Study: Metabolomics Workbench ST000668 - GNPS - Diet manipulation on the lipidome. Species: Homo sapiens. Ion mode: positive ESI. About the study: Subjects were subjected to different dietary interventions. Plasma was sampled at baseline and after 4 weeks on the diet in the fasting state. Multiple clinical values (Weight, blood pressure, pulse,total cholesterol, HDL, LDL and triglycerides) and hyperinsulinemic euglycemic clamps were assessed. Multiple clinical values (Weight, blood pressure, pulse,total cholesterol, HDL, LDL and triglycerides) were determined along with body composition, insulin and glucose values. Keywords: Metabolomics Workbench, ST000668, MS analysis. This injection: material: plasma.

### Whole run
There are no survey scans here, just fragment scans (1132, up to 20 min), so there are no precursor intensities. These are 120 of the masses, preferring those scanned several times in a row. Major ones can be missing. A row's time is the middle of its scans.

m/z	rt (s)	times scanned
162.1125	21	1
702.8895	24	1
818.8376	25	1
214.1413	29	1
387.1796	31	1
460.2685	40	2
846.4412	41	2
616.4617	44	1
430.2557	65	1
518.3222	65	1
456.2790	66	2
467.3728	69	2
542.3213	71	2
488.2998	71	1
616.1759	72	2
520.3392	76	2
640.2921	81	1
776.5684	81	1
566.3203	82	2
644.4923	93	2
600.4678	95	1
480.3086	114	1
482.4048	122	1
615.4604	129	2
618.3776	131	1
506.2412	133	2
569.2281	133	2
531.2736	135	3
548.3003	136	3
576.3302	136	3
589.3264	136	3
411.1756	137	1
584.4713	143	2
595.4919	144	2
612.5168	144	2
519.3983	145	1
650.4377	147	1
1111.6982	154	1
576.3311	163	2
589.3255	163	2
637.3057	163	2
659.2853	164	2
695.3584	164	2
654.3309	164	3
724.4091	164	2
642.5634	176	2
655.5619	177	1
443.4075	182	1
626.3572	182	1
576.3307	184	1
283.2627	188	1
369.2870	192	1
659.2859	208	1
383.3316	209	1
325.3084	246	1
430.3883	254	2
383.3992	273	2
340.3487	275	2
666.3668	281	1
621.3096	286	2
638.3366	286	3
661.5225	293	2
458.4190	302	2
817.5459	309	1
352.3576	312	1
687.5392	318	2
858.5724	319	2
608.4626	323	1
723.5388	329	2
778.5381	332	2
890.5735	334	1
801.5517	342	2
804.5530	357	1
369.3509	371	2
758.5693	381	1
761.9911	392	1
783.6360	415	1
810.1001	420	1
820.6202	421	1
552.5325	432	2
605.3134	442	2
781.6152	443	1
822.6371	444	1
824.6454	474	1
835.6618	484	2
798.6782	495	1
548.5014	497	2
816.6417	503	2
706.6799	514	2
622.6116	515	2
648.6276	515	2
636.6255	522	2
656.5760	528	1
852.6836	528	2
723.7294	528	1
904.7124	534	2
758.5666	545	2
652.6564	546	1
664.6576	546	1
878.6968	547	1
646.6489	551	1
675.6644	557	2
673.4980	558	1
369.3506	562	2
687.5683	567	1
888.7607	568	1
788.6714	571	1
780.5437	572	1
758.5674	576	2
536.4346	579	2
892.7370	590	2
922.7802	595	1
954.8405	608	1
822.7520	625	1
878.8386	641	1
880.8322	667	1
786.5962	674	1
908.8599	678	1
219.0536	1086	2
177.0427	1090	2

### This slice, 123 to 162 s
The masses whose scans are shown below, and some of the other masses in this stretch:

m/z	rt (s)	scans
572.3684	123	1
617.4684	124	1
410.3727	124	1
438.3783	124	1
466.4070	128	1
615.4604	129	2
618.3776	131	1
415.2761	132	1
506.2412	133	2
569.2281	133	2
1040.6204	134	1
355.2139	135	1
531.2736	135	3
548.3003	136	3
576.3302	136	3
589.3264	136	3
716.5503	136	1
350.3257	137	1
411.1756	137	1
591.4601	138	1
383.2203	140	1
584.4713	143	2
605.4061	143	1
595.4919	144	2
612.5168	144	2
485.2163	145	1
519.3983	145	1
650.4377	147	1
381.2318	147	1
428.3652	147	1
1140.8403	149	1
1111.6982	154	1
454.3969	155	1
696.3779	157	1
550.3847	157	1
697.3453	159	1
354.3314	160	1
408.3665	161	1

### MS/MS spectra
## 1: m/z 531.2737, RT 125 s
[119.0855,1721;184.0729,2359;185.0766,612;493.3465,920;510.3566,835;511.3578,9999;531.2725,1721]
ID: Tentative composition C33H39O6+. This ion alone may not settle the call. Much of the strong signal is not assigned to this ion.

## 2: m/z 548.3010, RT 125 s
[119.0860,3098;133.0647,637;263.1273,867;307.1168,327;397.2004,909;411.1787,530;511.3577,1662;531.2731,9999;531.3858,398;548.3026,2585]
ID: C33H42NO6+; most likely C33H38O6 as [M+NH4]+. No structure assigned.
Annotated peaks: 548.3026: C33H42NO6+ precursor; 531.2731: C33H39O6+ (NH3 lost); 411.1787: C24H27O6+; 397.2004: C24H29O5+; 263.1273: C15H19O4+; 133.0647: C9H9O+; 119.0860: C9H11+

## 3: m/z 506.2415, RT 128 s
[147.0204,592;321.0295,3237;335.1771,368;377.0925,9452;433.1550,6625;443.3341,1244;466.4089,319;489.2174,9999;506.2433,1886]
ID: C23H42NO7P2+; most likely C23H38O7P2 as [M+NH4]+. No structure assigned.
Annotated peaks: 506.2433: C23H42NO7P2+ precursor; 489.2174: C23H39O7P2+ (NH3 lost); 433.1550: C19H31O7P2+ (C4H11N lost); 377.0925: C15H23O7P2+; 321.0295: C11H15O7P2+; 147.0204: C5H8O3P+
Possible structures for C23H38O7P2 [M+NH4]+ (probability): 18% CC(C)(C)c1cc(C(C)(C)C)c(OP2OCC3(CO2)COP(=O)(O)OC3)c(C(C)(C)C)c1 (in silico); 82% not listed

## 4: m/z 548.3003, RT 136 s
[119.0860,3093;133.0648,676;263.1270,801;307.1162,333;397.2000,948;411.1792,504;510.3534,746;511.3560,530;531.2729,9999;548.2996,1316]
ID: C33H42NO6+; most likely C33H38O6 as [M+NH4]+. No structure assigned.
Annotated peaks: 548.2996: C33H42NO6+ precursor; 531.2729: C33H39O6+ (NH3 lost); 411.1792: C24H27O6+; 397.2000: C24H29O5+; 263.1270: C15H19O4+; 133.0648: C9H9O+; 119.0860: C9H11+

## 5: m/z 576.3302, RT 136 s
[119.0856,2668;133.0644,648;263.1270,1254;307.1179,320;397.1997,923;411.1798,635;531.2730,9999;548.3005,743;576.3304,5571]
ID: Losses from the precursor: C2H7N to 531.2730. Small ions: 119.0856 C9H11+. Ranked ion formulas (unconfirmed): C35H46NO6+ 0.23. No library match.

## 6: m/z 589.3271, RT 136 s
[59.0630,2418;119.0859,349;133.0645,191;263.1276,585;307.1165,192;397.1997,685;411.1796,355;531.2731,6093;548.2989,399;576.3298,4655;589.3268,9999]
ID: Tentative composition C35H45N2O6+. This ion alone may not settle the call.

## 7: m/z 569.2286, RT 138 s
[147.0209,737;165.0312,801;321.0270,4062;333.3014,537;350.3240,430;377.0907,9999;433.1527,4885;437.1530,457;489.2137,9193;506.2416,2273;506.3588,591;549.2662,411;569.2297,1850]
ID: This mass peaks at the same time as that of scan 2, and the two masses fit one molecule, C33H38O6, as [M+NH4]+ there and [M+K]+ here. The ion is then C33H38KO6+.

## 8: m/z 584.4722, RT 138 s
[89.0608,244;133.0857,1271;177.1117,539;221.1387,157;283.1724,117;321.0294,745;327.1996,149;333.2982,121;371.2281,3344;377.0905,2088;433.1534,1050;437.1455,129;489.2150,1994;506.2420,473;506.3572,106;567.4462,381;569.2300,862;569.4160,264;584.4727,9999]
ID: [M+NH4]+ of C30H62O9; a weak lead is CCCCCCCCCCCCCCOCCOCCOCCOCCOCCOCCOCCOCCO or something close to it.

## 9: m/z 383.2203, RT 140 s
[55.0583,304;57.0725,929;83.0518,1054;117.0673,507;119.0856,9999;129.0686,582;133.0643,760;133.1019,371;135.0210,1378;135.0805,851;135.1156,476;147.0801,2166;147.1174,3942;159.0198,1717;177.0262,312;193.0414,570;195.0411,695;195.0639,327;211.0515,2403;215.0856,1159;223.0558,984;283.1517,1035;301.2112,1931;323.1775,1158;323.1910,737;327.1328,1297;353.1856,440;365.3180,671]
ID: Small ions: 147.1174 C11H15+, 119.0856 C9H11+. Formula: undetermined. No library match.

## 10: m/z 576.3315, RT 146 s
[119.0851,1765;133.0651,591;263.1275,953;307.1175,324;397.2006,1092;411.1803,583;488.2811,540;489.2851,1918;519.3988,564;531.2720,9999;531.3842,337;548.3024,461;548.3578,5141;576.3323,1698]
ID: Losses from the precursor: C2H7N to 531.2720. Small ions: 119.0851 C9H11+. Formula: undetermined. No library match.

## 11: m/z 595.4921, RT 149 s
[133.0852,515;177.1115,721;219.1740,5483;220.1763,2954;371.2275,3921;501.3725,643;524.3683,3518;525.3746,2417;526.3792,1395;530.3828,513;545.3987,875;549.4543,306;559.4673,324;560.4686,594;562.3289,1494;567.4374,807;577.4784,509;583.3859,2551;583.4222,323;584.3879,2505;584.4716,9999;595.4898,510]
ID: Tentative composition C36H67O6+. This ion alone may not settle the call. Much of the strong signal is not assigned to this ion.

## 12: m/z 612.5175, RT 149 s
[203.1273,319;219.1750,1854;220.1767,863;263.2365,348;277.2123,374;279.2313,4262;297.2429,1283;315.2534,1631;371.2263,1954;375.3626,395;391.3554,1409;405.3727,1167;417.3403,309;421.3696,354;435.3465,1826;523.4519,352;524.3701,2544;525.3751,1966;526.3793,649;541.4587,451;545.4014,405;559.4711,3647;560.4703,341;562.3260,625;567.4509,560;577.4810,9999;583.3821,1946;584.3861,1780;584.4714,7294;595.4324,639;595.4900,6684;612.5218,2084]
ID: C36H70NO6+; most likely C36H66O6 as [M+NH4]+. No structure assigned.
Annotated peaks: 612.5218: C36H70NO6+ precursor; 595.4900: C36H67O6+ (NH3 lost); 577.4810: C36H65O5+ (H2O + NH3 lost); 559.4711: C36H63O4+ (2 H2O + NH3 lost); 541.4587: C36H61O3+; 405.3727: C27H49O2+; 391.3554: C26H47O2+; 315.2534: C18H35O4+; 297.2429: C18H33O3+; 279.2313: C18H31O2+; 219.1750: C15H23O+

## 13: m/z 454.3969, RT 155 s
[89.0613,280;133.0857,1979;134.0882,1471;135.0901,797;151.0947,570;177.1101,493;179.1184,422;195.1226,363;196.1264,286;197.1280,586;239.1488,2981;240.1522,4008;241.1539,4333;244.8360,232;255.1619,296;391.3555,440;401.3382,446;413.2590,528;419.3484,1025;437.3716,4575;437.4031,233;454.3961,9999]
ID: Losses from the precursor: NH3 to 437.3716. Ranked ion formulas (unconfirmed): C26H52N3O3+ 0.71. The first would be C26H51N3O3 as [M+H]+. Under C26H52N3O3+: peaks explained: 437.3716 C26H49N2O3+, 241.1539 C12H21N2O3+, 197.1280 C10H17N2O2+, 179.1184 C10H15N2O+. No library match.

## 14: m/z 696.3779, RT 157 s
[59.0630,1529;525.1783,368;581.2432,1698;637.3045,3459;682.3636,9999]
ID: Losses from the precursor: C3H9N to 637.3045. Ranked ion formulas (unconfirmed): C32H58NO15+ 0.22. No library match.

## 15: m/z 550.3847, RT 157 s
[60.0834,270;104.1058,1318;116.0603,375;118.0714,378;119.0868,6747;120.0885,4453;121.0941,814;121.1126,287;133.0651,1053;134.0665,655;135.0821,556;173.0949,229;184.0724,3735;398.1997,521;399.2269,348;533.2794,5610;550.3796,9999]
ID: Fragments are those of a lysophosphatidylcholine. Mass fits LPC 20:1, C28H56NO7P, as [M+H]+.
Annotated peaks: 550.3796: C28H57NO7P+ precursor; 184.0724: C5H15NO4P+; 133.0651: C9H9O+; 104.1058: C5H14NO+

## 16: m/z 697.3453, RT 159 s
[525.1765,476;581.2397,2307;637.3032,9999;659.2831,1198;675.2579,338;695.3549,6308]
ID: [M+H]+ of C41H48N2O8; best candidate, uncertain: Thalicarpine, COc1cc(CC2c3cc(OC)c(OC)cc3CCN2C)c(Oc2cc3c(cc2OC)-c2c(OC)c(OC)cc4c2C(C3)N(C)CC4)cc1OC.
Annotated peaks: 637.3032: C39H43NO7+•
Possible structures for C41H48N2O8 [M+H]+ (probability): 51% Thalicarpine, COc1cc(CC2c3cc(OC)c(OC)cc3CCN2C)c(Oc2cc3c(cc2OC)-c2c(OC)c(OC)cc4c2C(C3)N(C)CC4)cc1OC; 49% not listed

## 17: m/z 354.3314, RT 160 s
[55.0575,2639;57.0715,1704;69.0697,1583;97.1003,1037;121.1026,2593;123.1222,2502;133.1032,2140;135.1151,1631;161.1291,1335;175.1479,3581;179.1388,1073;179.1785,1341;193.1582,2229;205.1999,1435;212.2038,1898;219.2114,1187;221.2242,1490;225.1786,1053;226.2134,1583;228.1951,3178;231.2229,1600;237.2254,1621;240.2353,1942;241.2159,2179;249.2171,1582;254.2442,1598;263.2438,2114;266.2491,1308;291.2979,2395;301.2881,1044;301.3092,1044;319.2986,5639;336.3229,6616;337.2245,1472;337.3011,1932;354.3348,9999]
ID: Losses from the precursor: H2O to 336.3229. Small ions: 97.1003 C7H13+, 69.0697 C5H9+. Formula: undetermined. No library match.

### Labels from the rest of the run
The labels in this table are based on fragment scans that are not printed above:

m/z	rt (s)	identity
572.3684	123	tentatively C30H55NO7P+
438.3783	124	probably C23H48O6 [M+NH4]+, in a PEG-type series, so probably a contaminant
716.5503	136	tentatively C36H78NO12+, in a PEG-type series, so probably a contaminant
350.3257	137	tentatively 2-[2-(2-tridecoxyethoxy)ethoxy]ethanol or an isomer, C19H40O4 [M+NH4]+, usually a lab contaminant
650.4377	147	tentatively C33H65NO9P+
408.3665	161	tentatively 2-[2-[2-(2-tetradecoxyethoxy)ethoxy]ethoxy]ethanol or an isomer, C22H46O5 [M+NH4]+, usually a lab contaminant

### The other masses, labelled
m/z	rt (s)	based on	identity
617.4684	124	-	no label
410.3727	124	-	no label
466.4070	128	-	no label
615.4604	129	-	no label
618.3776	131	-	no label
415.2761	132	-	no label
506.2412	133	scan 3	probably C23H38O7P2 [M+NH4]+
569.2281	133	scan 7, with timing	probably [M+K]+ of the molecule that gives 548.3003 (C33H38O6)
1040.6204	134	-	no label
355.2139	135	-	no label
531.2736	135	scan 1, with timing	probably [M+H]+ of the molecule that gives 548.3003 (C33H38O6)
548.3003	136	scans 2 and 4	probably C33H38O6 [M+NH4]+
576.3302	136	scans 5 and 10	no label
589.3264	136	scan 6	tentatively C35H45N2O6+
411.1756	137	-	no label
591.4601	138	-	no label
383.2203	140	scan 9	no label
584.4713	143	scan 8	tentatively CCCCCCCCCCCCCCOCCOCCOCCOCCOCCOCCOCCOCCO or an isomer, C30H62O9 [M+NH4]+, usually a lab contaminant
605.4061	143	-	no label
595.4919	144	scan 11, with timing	probably [M+H]+ of the molecule that gives 612.5168 (C36H66O6)
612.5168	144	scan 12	probably C36H66O6 [M+NH4]+
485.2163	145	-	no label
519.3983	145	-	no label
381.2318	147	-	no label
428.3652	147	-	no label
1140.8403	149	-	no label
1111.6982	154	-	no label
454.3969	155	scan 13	no label
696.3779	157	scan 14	no label
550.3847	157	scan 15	LPC 20:1, C28H56NO7P [M+H]+
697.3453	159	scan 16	tentatively Thalicarpine, C41H48N2O8 [M+H]+
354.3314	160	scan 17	no label

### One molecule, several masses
- At 136 s, 3 masses probably come from one molecule, C33H38O6: 548.3003 [M+NH4]+, 531.2736 [M+H]+ and 569.2281 [M+K]+.
- At 144 s, 2 masses probably come from one molecule, C36H66O6: 612.5168 [M+NH4]+ and 595.4919 [M+H]+.